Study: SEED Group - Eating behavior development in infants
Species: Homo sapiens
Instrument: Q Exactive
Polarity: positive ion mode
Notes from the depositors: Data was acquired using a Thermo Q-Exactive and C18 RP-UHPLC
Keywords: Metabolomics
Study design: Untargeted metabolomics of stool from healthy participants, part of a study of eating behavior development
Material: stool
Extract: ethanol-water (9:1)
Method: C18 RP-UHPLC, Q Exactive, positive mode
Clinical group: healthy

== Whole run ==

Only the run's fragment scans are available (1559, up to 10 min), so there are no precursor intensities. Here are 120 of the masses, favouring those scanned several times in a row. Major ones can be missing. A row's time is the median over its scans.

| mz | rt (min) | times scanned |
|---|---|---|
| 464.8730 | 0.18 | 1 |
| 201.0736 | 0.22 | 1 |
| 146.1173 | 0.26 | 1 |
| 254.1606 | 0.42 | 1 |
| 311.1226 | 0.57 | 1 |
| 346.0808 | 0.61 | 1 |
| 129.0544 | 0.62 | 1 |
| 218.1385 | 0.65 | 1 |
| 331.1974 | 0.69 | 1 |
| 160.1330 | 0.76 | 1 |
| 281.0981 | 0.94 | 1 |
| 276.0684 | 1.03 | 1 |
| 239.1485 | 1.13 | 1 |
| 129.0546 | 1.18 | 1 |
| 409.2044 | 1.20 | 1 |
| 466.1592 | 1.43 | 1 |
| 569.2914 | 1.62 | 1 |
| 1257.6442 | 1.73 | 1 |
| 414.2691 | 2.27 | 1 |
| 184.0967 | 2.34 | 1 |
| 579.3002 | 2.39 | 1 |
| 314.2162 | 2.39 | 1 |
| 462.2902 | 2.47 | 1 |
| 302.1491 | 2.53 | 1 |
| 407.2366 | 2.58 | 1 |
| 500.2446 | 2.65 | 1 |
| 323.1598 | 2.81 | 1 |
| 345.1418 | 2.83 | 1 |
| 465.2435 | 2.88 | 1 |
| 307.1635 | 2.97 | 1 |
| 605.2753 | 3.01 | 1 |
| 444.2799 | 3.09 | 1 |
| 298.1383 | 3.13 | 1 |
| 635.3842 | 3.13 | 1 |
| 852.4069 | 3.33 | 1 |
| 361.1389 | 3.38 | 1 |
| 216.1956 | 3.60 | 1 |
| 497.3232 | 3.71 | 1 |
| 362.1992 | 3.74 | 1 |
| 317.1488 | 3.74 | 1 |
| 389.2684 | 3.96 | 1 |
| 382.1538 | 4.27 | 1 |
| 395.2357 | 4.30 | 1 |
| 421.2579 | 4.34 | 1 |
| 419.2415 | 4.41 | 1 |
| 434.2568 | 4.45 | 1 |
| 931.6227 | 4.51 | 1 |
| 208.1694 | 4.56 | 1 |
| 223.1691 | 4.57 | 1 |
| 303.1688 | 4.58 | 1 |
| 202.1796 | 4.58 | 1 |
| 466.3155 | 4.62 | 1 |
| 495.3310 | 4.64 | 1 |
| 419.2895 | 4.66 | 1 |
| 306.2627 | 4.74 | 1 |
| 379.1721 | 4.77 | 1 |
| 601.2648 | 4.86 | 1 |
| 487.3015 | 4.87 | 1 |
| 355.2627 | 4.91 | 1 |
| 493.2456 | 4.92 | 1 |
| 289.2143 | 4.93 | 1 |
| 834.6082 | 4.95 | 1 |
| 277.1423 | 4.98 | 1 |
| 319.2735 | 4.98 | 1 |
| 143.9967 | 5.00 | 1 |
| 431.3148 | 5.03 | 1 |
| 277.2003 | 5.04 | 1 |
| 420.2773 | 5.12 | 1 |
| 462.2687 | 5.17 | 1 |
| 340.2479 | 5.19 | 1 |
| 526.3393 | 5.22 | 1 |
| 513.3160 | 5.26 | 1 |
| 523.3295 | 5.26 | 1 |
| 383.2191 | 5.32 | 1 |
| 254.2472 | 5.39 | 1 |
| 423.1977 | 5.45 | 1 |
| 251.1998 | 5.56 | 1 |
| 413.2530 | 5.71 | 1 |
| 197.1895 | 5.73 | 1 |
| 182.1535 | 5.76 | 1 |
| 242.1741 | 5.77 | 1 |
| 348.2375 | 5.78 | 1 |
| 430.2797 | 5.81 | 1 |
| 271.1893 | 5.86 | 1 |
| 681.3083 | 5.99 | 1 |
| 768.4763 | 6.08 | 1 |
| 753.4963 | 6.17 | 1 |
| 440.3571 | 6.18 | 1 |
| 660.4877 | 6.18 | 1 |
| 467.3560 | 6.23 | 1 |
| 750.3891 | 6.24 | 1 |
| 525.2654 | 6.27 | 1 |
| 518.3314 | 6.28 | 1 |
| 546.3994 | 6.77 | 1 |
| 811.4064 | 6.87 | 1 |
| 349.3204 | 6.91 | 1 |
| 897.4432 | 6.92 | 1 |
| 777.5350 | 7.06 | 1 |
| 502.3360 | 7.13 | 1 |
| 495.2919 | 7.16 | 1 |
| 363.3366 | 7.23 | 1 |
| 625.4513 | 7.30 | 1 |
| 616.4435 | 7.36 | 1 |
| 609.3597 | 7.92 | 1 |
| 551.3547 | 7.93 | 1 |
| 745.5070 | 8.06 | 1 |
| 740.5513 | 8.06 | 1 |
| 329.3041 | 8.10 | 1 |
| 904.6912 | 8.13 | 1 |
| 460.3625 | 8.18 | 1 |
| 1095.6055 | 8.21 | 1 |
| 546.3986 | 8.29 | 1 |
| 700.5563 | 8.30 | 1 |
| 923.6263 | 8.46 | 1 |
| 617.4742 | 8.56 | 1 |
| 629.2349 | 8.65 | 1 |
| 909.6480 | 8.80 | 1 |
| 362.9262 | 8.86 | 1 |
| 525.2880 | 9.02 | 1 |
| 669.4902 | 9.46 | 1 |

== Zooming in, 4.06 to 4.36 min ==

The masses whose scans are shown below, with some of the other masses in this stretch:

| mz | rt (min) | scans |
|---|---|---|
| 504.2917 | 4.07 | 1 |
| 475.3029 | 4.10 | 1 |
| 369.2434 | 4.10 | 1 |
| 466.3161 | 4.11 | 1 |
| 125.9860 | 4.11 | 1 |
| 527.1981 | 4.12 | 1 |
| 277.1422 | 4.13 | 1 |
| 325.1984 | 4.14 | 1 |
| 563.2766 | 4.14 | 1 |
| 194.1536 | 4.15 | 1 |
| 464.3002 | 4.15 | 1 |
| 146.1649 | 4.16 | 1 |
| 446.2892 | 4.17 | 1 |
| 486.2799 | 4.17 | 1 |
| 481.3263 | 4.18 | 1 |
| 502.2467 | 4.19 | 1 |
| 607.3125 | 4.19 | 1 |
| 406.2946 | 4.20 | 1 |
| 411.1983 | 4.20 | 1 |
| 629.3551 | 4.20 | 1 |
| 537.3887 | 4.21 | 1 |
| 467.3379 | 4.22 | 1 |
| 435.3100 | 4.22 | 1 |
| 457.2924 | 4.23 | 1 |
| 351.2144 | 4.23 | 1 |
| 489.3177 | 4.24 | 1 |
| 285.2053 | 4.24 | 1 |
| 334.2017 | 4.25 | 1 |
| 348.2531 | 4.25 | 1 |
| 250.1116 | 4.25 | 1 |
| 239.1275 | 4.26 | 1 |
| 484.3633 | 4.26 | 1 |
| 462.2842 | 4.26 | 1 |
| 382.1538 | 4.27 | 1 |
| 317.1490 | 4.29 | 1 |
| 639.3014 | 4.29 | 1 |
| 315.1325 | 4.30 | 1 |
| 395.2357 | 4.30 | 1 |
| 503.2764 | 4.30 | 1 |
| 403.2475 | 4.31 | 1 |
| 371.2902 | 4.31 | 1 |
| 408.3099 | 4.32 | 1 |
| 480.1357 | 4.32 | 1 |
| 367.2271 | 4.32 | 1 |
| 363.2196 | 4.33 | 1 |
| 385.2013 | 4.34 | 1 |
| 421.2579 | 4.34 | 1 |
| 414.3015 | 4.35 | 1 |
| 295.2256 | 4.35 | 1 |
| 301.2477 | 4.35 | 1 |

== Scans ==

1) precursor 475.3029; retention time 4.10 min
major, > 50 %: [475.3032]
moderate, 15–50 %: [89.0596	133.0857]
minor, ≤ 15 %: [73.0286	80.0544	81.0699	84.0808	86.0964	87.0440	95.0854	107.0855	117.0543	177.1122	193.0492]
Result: Best ion formula, uncertain: C23H43N2O8+. A better scan would help confirm this. Estimated probability 0.73.
Peak formulas, by exact mass:
  475.3032 C23H43N2O8+ (precursor)
  193.0492 C10H9O4+
  177.1122 C8H17O4+
  117.0543 C5H9O3+
  107.0855 C8H11+
  95.0854 C7H11+
  89.0596 C4H9O2+
  87.0440 C4H7O2+
  86.0964 C5H12N+
  84.0808 C5H10N+
  81.0699 C6H9+
  73.0286 C3H5O2+

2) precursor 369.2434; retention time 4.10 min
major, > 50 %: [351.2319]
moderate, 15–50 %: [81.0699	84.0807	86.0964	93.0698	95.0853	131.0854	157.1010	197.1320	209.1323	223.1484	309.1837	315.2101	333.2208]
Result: Losses from the precursor: H2O to 351.2319. Fragments with one fitting formula: 157.1010 C12H13+, 131.0854 C10H11+, 95.0853 C7H11+, 93.0698 C7H9+, 86.0964 C5H12N+, 84.0807 C5H10N+, 81.0699 C6H9+. Commonly read as 86.0964 (leucine or isoleucine immonium), 84.0807 (lysine or pipecolate immonium), though other structures fit.

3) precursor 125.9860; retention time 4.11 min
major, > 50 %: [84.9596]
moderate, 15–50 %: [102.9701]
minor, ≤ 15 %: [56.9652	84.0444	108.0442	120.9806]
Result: Probably not a sample metabolite as such: calcium adduct ion, CaC3H4NO2+. Estimated probability 0.65.

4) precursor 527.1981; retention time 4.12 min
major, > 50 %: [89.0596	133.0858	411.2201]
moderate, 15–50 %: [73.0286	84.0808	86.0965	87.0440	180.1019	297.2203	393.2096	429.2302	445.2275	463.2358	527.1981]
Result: Fragments with one fitting formula: 89.0596 C4H9O2+, 87.0440 C4H7O2+, 86.0965 C5H12N+, 84.0808 C5H10N+, 73.0286 C3H5O2+. Commonly read as 89.0596 (polyethylene glycol unit), 86.0965 (leucine or isoleucine immonium), 84.0808 (lysine or pipecolate immonium), though other structures fit.

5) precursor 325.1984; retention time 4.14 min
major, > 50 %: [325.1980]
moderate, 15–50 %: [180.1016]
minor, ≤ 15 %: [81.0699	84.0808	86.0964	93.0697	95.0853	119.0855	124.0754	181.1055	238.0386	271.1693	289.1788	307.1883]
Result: Losses from the precursor: H2O to 307.1883. Fragments with one fitting formula: 119.0855 C9H11+, 95.0853 C7H11+, 93.0697 C7H9+, 86.0964 C5H12N+, 84.0808 C5H10N+, 81.0699 C6H9+. Commonly read as 86.0964 (leucine or isoleucine immonium), 84.0808 (lysine or pipecolate immonium), though other structures fit.

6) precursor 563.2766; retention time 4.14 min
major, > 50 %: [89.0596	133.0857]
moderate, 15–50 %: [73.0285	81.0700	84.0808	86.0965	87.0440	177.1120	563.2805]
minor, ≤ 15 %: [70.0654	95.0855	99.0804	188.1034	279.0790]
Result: Fragments with one fitting formula: 99.0804 C6H11O+, 95.0855 C7H11+, 89.0596 C4H9O2+, 87.0440 C4H7O2+, 86.0965 C5H12N+, 84.0808 C5H10N+, 81.0700 C6H9+, 73.0285 C3H5O2+, 70.0654 C4H8N+. Commonly read as 89.0596 (polyethylene glycol unit), 86.0965 (leucine or isoleucine immonium), 84.0808 (lysine or pipecolate immonium), though other structures fit.

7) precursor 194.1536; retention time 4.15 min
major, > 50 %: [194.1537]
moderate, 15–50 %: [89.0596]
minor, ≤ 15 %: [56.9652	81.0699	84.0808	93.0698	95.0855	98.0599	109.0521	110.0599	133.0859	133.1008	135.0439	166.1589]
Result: Best ion formula, uncertain: C12H20NO+. Estimated probability 0.70.
Peak formulas, by exact mass:
  194.1537 C12H20NO+ (precursor)
  166.1589 C11H20N+ (CO lost)
  110.0599 C6H8NO+ (C6H12 lost)
  109.0521 C6H7NO+•
  98.0599 C5H8NO+ (C7H12 lost)
  95.0855 C7H11+ (C5H9NO lost)
  93.0698 C7H9+
  84.0808 C5H10N+
  81.0699 C6H9+

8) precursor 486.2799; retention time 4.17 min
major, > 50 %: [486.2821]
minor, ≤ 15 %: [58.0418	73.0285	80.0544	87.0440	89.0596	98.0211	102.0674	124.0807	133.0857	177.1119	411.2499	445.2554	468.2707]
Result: Ion C26H41NNaO6+, likely [M+Na]+ of C26H41NO6; structure open. This ion alone may not settle the call. Estimated probability 0.70.
Peak formulas, by exact mass:
  486.2821 C26H41NNaO6+ (precursor)
  468.2707 C26H39NNaO5+ (H2O lost)
  445.2554 C24H38NaO6+ (C2H3N lost)
  411.2499 C24H36NaO4+ (C2H5NO2 lost)
  98.0211 C2H5NNaO2+
  87.0440 C4H7O2+
  73.0285 C3H5O2+

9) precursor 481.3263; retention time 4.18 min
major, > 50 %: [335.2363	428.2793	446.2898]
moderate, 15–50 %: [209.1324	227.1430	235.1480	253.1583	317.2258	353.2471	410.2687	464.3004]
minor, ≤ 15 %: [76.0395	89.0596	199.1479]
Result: Elutes with scan 8, and the two masses fit one molecule, C26H41NO6, as [M+Na]+ there and [M+NH4]+ here. Tentatively 7-oxo-glycodeoxycholate, CC(CCC(=O)NCC(=O)O)C1CCC2C3C(=O)CC4CC(O)CCC4(C)C3CC(O)C12C (C26H41NO6, [M+NH4]+). Estimated probability 0.60. Class: Steroids and steroid derivatives.
Possible structures for C26H41NO6 [M+NH4]+ (probability):
  7-oxo-glycodeoxycholate, CC(CCC(=O)NCC(=O)O)C1CCC2C3C(=O)CC4CC(O)CCC4(C)C3CC(O)C12C: 60%
  something else: 40%
Peak formulas, by exact mass:
  464.3004 C26H42NO6+ (NH3 lost)
  446.2898 C26H40NO5+ (H2O + NH3 lost)
  428.2793 C26H38NO4+ (2 H2O + NH3 lost)
  410.2687 C26H36NO3+
  353.2471 C24H33O2+
  335.2363 C24H31O+
  317.2258 C24H29+
  253.1583 C18H21O+
  235.1480 C18H19+
  227.1430 C16H19O+
  209.1324 C16H17+
  199.1479 C15H19+
  76.0395 C2H6NO2+

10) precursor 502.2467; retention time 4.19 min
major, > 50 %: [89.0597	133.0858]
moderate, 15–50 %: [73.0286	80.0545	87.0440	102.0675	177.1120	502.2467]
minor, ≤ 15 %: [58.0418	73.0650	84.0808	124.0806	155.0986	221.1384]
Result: Fragments with one fitting formula: 89.0597 C4H9O2+, 87.0440 C4H7O2+, 84.0808 C5H10N+, 73.0650 C4H9O+, 73.0286 C3H5O2+. Commonly read as 89.0597 (polyethylene glycol unit), though other structures fit.

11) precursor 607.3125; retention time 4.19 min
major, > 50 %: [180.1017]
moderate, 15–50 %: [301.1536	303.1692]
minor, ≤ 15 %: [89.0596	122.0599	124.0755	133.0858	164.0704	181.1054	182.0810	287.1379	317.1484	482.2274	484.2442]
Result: Ion C33H43N4O7+, likely [M+H]+ of C33H42N4O7; structure open. Estimated probability 0.86. Class: Tetrapyrroles and derivatives.
Peak formulas, by exact mass:
  484.2442 C26H34N3O6+
  303.1692 C17H23N2O3+
  301.1536 C17H21N2O3+
  287.1379 C16H19N2O3+
  182.0810 C9H12NO3+
  180.1017 C10H14NO2+
  164.0704 C9H10NO2+
  124.0755 C7H10NO+

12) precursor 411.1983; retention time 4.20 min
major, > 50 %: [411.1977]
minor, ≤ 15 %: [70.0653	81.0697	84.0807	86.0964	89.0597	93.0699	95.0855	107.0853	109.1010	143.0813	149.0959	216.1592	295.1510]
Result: Fragments with one fitting formula: 143.0813 C6H11N2O2+, 109.1010 C8H13+, 107.0853 C8H11+, 95.0855 C7H11+, 93.0699 C7H9+, 89.0597 C4H9O2+, 86.0964 C5H12N+, 84.0807 C5H10N+, 81.0697 C6H9+, 70.0653 C4H8N+. Commonly read as 89.0597 (polyethylene glycol unit), 86.0964 (leucine or isoleucine immonium), 84.0807 (lysine or pipecolate immonium), though other structures fit.

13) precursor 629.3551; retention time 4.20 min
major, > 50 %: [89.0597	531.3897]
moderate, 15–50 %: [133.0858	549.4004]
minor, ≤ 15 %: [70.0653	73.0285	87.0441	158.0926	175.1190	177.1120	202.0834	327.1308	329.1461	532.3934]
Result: Ion C30H53N4O8S+, likely [M+H]+ of C30H52N4O8S; structure open. Estimated probability 0.94.
Peak formulas, by exact mass:
  549.4004 C30H53N4O5+ (SO3 lost)
  531.3897 C30H51N4O4+ (H2O4S lost)
  329.1461 C13H21N4O6+
  175.1190 C6H15N4O2+
  158.0926 C6H12N3O2+
  87.0441 C4H7O2+
  73.0285 C3H5O2+
  70.0653 C4H8N+

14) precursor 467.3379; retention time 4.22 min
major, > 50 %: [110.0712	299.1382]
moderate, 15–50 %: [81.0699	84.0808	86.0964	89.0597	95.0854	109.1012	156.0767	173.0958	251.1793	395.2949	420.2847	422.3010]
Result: Fragments with one fitting formula: 109.1012 C8H13+, 95.0854 C7H11+, 89.0597 C4H9O2+, 86.0964 C5H12N+, 84.0808 C5H10N+, 81.0699 C6H9+. Commonly read as 89.0597 (polyethylene glycol unit), 86.0964 (leucine or isoleucine immonium), 84.0808 (lysine or pipecolate immonium), though other structures fit.

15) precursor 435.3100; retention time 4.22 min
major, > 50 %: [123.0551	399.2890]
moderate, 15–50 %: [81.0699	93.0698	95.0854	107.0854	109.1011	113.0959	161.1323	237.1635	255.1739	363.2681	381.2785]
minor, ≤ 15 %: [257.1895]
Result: Composition C26H43O5+; not identified further. Estimated probability 0.95.
Peak formulas, by exact mass:
  399.2890 C26H39O3+ (2 H2O lost)
  381.2785 C26H37O2+ (3 H2O lost)
  363.2681 C26H35O+
  257.1895 C18H25O+
  237.1635 C18H21+
  161.1323 C12H17+
  113.0959 C7H13O+
  109.1011 C8H13+
  107.0854 C8H11+
  95.0854 C7H11+
  93.0698 C7H9+
  81.0699 C6H9+

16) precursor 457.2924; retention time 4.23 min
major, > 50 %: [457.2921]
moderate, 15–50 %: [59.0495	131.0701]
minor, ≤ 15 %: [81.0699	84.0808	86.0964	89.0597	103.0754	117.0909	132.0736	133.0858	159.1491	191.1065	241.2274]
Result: Fragments with one fitting formula: 159.1491 C8H19N2O+, 131.0701 C6H11O3+, 117.0909 C6H13O2+, 103.0754 C5H11O2+, 89.0597 C4H9O2+, 86.0964 C5H12N+, 84.0808 C5H10N+, 81.0699 C6H9+, 59.0495 C3H7O+. Commonly read as 89.0597 (polyethylene glycol unit), 86.0964 (leucine or isoleucine immonium), 84.0808 (lysine or pipecolate immonium), though other structures fit.

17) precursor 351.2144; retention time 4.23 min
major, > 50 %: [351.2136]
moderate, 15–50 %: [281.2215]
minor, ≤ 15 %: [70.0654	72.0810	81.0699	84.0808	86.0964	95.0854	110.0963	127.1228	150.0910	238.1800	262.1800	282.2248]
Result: Fragments with one fitting formula: 127.1228 C7H15N2+, 110.0963 C7H12N+, 95.0854 C7H11+, 86.0964 C5H12N+, 84.0808 C5H10N+, 81.0699 C6H9+, 72.0810 C4H10N+, 70.0654 C4H8N+. Commonly read as 86.0964 (leucine or isoleucine immonium), 84.0808 (lysine or pipecolate immonium), 70.0654 (proline immonium), though other structures fit.

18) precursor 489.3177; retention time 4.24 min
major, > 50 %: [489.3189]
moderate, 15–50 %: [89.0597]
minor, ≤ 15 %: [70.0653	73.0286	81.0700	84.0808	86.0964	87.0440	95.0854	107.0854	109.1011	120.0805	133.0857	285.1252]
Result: Fragments with one fitting formula: 120.0805 C8H10N+, 109.1011 C8H13+, 107.0854 C8H11+, 95.0854 C7H11+, 89.0597 C4H9O2+, 87.0440 C4H7O2+, 86.0964 C5H12N+, 84.0808 C5H10N+, 81.0700 C6H9+, 73.0286 C3H5O2+, 70.0653 C4H8N+. Commonly read as 120.0805 (phenylalanine immonium), 89.0597 (polyethylene glycol unit), 86.0964 (leucine or isoleucine immonium), though other structures fit.

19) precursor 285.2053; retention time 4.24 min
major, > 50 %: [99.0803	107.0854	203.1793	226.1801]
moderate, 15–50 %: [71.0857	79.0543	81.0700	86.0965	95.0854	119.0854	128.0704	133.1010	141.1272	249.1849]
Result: Losses from the precursor: 2 H2O to 249.1849. Fragments with one fitting formula: 107.0854 C8H11+, 99.0803 C6H11O+, 95.0854 C7H11+, 86.0965 C5H12N+, 81.0700 C6H9+, 79.0543 C6H7+, 71.0857 C5H11+. Commonly read as 86.0965 (leucine or isoleucine immonium), though other structures fit.

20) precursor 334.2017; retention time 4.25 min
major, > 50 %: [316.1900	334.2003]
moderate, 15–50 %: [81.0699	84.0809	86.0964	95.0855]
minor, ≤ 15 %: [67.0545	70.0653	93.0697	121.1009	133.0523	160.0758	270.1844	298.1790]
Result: Best ion formula, uncertain: C19H28NO4+. Estimated probability 0.80.
Peak formulas, by exact mass:
  334.2003 C19H28NO4+ (precursor)
  316.1900 C19H26NO3+ (H2O lost)
  298.1790 C19H24NO2+ (2 H2O lost)
  270.1844 C18H24NO+ (CH2O2 + H2O lost)
  160.0758 C10H10NO+
  133.0523 C8H7NO+•
  95.0855 C7H11+
  93.0697 C7H9+
  86.0964 C5H12N+
  84.0809 C5H10N+
  81.0699 C6H9+
  70.0653 C4H8N+
  67.0545 C5H7+

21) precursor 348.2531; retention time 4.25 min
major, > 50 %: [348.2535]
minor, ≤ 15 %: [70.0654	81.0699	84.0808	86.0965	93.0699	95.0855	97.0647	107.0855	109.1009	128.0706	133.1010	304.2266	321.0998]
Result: Best ion formula, uncertain: C21H34NO3+. Estimated probability 0.84.
Possible structures for C21H30O3 [M+NH4]+ (probability):
  Bezisterim, C#CC1(O)CCC2C3C(O)C=C4CC(O)CCC4(C)C3CCC21C: 10%
  C=C1CCC2C(C)(C)CCCC2(C)C1C=CC1=CC(OC)OC1=O: 5%
  something else: 85%
Peak formulas, by exact mass:
  348.2535 C21H34NO3+ (precursor)
  304.2266 C19H30NO2+ (C2H4O lost)
  128.0706 C6H10NO2+
  109.1009 C8H13+
  107.0855 C8H11+
  97.0647 C6H9O+
  95.0855 C7H11+
  93.0699 C7H9+
  86.0965 C5H12N+
  84.0808 C5H10N+
  81.0699 C6H9+
  70.0654 C4H8N+

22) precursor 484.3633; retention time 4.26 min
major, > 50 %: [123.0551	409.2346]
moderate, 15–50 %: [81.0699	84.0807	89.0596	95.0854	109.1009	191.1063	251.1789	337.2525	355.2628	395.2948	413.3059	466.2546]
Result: Best ion formula, uncertain: C27H50NO6+. This ion alone may not settle the call. Estimated probability 0.71.
Peak formulas, by exact mass:
  413.3059 C27H41O3+
  395.2948 C27H39O2+
  355.2628 C24H35O2+
  337.2525 C24H33O+
  251.1789 C19H23+
  191.1063 C12H15O2+
  109.1009 C8H13+
  95.0854 C7H11+
  81.0699 C6H9+

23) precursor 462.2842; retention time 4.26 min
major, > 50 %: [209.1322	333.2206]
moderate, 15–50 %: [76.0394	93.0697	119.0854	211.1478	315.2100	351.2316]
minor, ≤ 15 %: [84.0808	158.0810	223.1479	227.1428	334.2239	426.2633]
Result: Ion C26H40NO6+, likely [M+H]+ of C26H39NO6; structure open. Estimated probability 0.84. Class: Steroids and steroid derivatives.
Possible structures for C26H39NO6 [M+H]+ (probability):
  CC(CCC(=O)NCC(=O)O)C1CCC2C3C(O)CC4CC(=O)C=CC4(C)C3CC(O)C12C (in silico): 10%
  something else: 90%
Peak formulas, by exact mass:
  426.2633 C26H36NO4+ (2 H2O lost)
  351.2316 C24H31O2+
  333.2206 C24H29O+
  315.2100 C24H27+
  227.1428 C16H19O+
  223.1479 C17H19+
  211.1478 C16H19+
  209.1322 C16H17+
  158.0810 C7H12NO3+
  119.0854 C9H11+
  93.0697 C7H9+
  84.0808 C5H10N+
  76.0394 C2H6NO2+

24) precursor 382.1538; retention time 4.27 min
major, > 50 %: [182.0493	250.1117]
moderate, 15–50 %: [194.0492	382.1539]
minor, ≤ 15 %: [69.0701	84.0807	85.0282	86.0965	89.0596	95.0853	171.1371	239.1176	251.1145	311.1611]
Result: Likely CSc1nc(NCC=C(C)C)c2ncn(C3OC(CO)C(O)C3O)c2n1 (C16H23N5O4S, [M+H]+). Estimated probability 0.73.
Possible structures for C16H23N5O4S [M+H]+ (probability):
  CSc1nc(NCC=C(C)C)c2ncn(C3OC(CO)C(O)C3O)c2n1: 73%
  something else: 27%
Peak formulas, by exact mass:
  382.1539 C16H24N5O4S+ (precursor)
  250.1117 C11H16N5S+ (*n1cnc2c(NCC=C(C)C)nc(SC)nc21)
  194.0492 C7H8N5S+
  182.0493 C6H8N5S+
  86.0965 C5H12N+ (*NCC=C(C)C)
  84.0807 C5H10N+ (*NCC=C(C)C)

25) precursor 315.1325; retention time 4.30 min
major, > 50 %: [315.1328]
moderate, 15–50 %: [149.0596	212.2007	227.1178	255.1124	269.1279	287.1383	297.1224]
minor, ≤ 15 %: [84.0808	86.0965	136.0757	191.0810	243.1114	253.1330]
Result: Ion C17H19N2O4+, likely [M+H]+ of C17H18N2O4; structure open. Estimated probability 0.77.
Possible structures for C17H18N2O4 [M+H]+ (probability):
  C=CC1=C(C)C(=O)NC1=Cc1[nH]c(C=O)c(CCC(=O)O)c1C: 9%
  C=CC1=C(C)C(=Cc2[nH]c(C=O)c(CCC(=O)O)c2C)NC1=O: 9%
  something else: 82%
Peak formulas, by exact mass:
  315.1328 C17H19N2O4+ (precursor)
  297.1224 C17H17N2O3+ (H2O lost)
  287.1383 C16H19N2O3+ (CO lost)
  269.1279 C16H17N2O2+ (CH2O2 lost)
  255.1124 C15H15N2O2+ (C2H4O2 lost)
  253.1330 C16H17N2O+ (CH2O3 lost)
  243.1114 C14H15N2O2+ (C3H4O2 lost)
  227.1178 C14H15N2O+ (C3H4O3 lost)
  191.0810 C10H11N2O2+
  149.0596 C9H9O2+
  136.0757 C8H10NO+
  86.0965 C5H12N+
  84.0808 C5H10N+

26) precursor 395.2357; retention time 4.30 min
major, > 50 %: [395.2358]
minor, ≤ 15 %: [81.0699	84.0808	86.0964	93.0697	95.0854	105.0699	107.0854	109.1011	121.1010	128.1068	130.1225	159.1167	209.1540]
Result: Fragments with one fitting formula: 159.1167 C12H15+, 130.1225 C7H16NO+, 109.1011 C8H13+, 107.0854 C8H11+, 105.0699 C8H9+, 95.0854 C7H11+, 93.0697 C7H9+, 86.0964 C5H12N+, 84.0808 C5H10N+, 81.0699 C6H9+. Commonly read as 86.0964 (leucine or isoleucine immonium), 84.0808 (lysine or pipecolate immonium), though other structures fit. Ranked ion formulas (unconfirmed): C21H35N2O3S+, score 0.48.

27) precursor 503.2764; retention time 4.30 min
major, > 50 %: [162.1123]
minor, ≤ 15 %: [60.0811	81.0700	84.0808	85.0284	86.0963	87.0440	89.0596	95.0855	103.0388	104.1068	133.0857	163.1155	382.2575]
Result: Fragments with one fitting formula: 162.1123 C7H16NO3+, 104.1068 C5H14NO+, 103.0388 C4H7O3+, 89.0596 C4H9O2+, 86.0963 C5H12N+, 85.0284 C4H5O2+, 84.0808 C5H10N+, 60.0811 C3H10N+. Ranked ion formulas (unconfirmed): C24H43N2O7S+, score 0.08.

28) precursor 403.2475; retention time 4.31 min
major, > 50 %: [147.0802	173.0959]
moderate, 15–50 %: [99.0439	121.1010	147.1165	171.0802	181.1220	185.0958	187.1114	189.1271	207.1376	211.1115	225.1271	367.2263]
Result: Ion C24H35O5+, likely [M+H]+ of C24H34O5; structure open. Estimated probability 0.99.
Peak formulas, by exact mass:
  367.2263 C24H31O3+ (2 H2O lost)
  225.1271 C16H17O+
  211.1115 C15H15O+
  207.1376 C13H19O2+
  189.1271 C13H17O+
  187.1114 C13H15O+
  185.0958 C13H13O+
  181.1220 C11H17O2+
  173.0959 C12H13O+
  171.0802 C12H11O+
  147.1165 C11H15+
  147.0802 C10H11O+
  99.0439 C5H7O2+

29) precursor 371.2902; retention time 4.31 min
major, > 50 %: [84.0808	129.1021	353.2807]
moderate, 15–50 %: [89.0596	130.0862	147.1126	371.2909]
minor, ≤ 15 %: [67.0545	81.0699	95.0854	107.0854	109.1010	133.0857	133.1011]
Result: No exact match. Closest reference: 3-hydroxylauroyl lysine, CCCCCCCCCC(O)CC(=O)NC(CCCCN)C(=O)O ([M+H]+ 345.2748), shifted by +26.0157 (+C2H2). Formula C20H38N2O4, [M+H]+. Likely change: C2H2 more (two carbons and a double bond). The link is tentative.
Peak formulas, by exact mass:
  371.2909 C20H39N2O4+ (precursor)
  353.2807 C20H37N2O3+ (H2O lost)
  147.1126 C6H15N2O2+
  130.0862 C6H12NO2+
  129.1021 C6H13N2O+
  109.1010 C8H13+
  107.0854 C8H11+
  95.0854 C7H11+
  84.0808 C5H10N+
  81.0699 C6H9+
  67.0545 C5H7+

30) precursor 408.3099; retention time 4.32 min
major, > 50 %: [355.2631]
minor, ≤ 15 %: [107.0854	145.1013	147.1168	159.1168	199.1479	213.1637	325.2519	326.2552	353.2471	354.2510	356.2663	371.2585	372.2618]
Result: Ion C24H42NO4+, likely [M+NH4]+ of C24H38O4; structure open. Estimated probability 0.88.
Peak formulas, by exact mass:
  355.2631 C24H35O2+ (2 H2O + NH3 lost)
  325.2519 C23H33O+
  213.1637 C16H21+
  199.1479 C15H19+
  159.1168 C12H15+
  147.1168 C11H15+
  145.1013 C11H13+
  107.0854 C8H11+

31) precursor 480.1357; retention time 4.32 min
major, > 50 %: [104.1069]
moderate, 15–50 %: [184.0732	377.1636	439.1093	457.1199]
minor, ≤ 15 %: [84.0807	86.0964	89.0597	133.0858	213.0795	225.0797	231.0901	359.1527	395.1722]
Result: Fragments with one fitting formula: 104.1069 C5H14NO+, 89.0597 C4H9O2+, 86.0964 C5H12N+. Commonly read as 104.1069 (choline), though other structures fit.

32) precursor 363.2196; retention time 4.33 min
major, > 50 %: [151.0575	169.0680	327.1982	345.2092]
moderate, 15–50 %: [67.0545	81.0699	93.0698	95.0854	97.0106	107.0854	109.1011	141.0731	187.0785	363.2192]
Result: Losses from the precursor: H2O to 345.2092, 2 H2O to 327.1982. Ranked ion formulas (unconfirmed): C18H35O5S+, score 0.53. The first would be C18H34O5S as [M+H]+. If C18H35O5S+: assigned ions: 345.2092 C18H33O4S+, 327.1982 C18H31O3S+, 187.0785 C9H15O2S+, 169.0680 C9H13OS+, 151.0575 C9H11S+, 141.0731 C8H13S+, 109.1011 C8H13+, 107.0854 C8H11+, 97.0106 C5H5S+, 95.0854 C7H11+, 93.0698 C7H9+, 81.0699 C6H9+, 67.0545 C5H7+.

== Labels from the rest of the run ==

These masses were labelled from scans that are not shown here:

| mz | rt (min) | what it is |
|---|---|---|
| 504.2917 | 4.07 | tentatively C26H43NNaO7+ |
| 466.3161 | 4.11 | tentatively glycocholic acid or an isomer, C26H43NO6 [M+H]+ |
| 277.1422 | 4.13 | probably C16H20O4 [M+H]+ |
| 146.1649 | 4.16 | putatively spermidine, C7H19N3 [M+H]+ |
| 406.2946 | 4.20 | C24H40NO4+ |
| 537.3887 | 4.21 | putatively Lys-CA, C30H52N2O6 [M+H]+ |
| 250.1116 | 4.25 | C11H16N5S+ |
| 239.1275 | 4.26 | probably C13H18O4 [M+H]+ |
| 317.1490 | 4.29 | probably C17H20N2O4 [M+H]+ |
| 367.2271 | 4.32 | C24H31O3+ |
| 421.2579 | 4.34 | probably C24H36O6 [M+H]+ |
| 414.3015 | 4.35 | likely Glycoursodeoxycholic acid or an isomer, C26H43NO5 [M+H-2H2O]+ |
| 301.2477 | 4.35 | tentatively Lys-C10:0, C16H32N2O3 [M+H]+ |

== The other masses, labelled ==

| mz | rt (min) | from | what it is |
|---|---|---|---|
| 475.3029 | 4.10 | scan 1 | tentatively C23H43N2O8+ |
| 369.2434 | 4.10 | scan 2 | unlabelled |
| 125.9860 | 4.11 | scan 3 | probably a calcium adduct ion |
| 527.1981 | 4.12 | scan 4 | unlabelled |
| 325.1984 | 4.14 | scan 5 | unlabelled |
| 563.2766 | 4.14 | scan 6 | unlabelled |
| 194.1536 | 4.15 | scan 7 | tentatively C12H20NO+ |
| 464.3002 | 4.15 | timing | probably [M+H]+ of the molecule that gives 481.3263 (tentatively 7-oxo-glycodeoxycholate) |
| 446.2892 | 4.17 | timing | probably [M+H-H2O]+ of the molecule that gives 481.3263 (tentatively 7-oxo-glycodeoxycholate) |
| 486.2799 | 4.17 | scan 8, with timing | probably [M+Na]+ of the molecule that gives 481.3263 (tentatively 7-oxo-glycodeoxycholate) |
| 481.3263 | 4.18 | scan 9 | tentatively 7-oxo-glycodeoxycholate, C26H41NO6 [M+NH4]+ |
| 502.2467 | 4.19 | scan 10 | unlabelled |
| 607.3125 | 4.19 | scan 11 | probably C33H42N4O7 [M+H]+ |
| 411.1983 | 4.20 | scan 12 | unlabelled |
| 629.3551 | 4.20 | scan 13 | probably C30H52N4O8S [M+H]+ |
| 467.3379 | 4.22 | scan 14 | unlabelled |
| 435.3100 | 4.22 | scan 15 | C26H43O5+ |
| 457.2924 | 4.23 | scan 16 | unlabelled |
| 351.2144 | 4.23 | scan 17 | unlabelled |
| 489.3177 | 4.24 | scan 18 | unlabelled |
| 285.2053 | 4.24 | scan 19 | unlabelled |
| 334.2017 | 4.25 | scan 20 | tentatively C19H28NO4+ |
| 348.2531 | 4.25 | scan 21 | tentatively C21H34NO3+ |
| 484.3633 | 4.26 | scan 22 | tentatively C27H50NO6+ |
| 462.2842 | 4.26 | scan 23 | probably C26H39NO6 [M+H]+ |
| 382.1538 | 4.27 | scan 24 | likely CSc1nc(NCC=C(C)C)c2ncn(C3OC(CO)C(O)C3O)c2n1, C16H23N5O4S [M+H]+ |
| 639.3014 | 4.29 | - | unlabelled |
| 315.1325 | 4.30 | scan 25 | probably C17H18N2O4 [M+H]+ |
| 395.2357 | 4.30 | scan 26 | unlabelled |
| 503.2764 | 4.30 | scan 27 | unlabelled |
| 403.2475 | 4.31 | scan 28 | probably C24H34O5 [M+H]+ |
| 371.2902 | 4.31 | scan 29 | probably C20H38N2O4 [M+H]+ |
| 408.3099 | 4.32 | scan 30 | probably C24H38O4 [M+NH4]+ |
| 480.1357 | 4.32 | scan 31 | unlabelled |
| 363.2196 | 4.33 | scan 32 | unlabelled |
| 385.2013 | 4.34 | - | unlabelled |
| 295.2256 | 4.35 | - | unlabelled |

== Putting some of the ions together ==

- At 4.18 min, 4 masses probably come from one molecule, tentatively 7-oxo-glycodeoxycholate (C26H41NO6): 481.3263 [M+NH4]+, 464.3002 [M+H]+, 486.2799 [M+Na]+ and 446.2892 [M+H-H2O]+.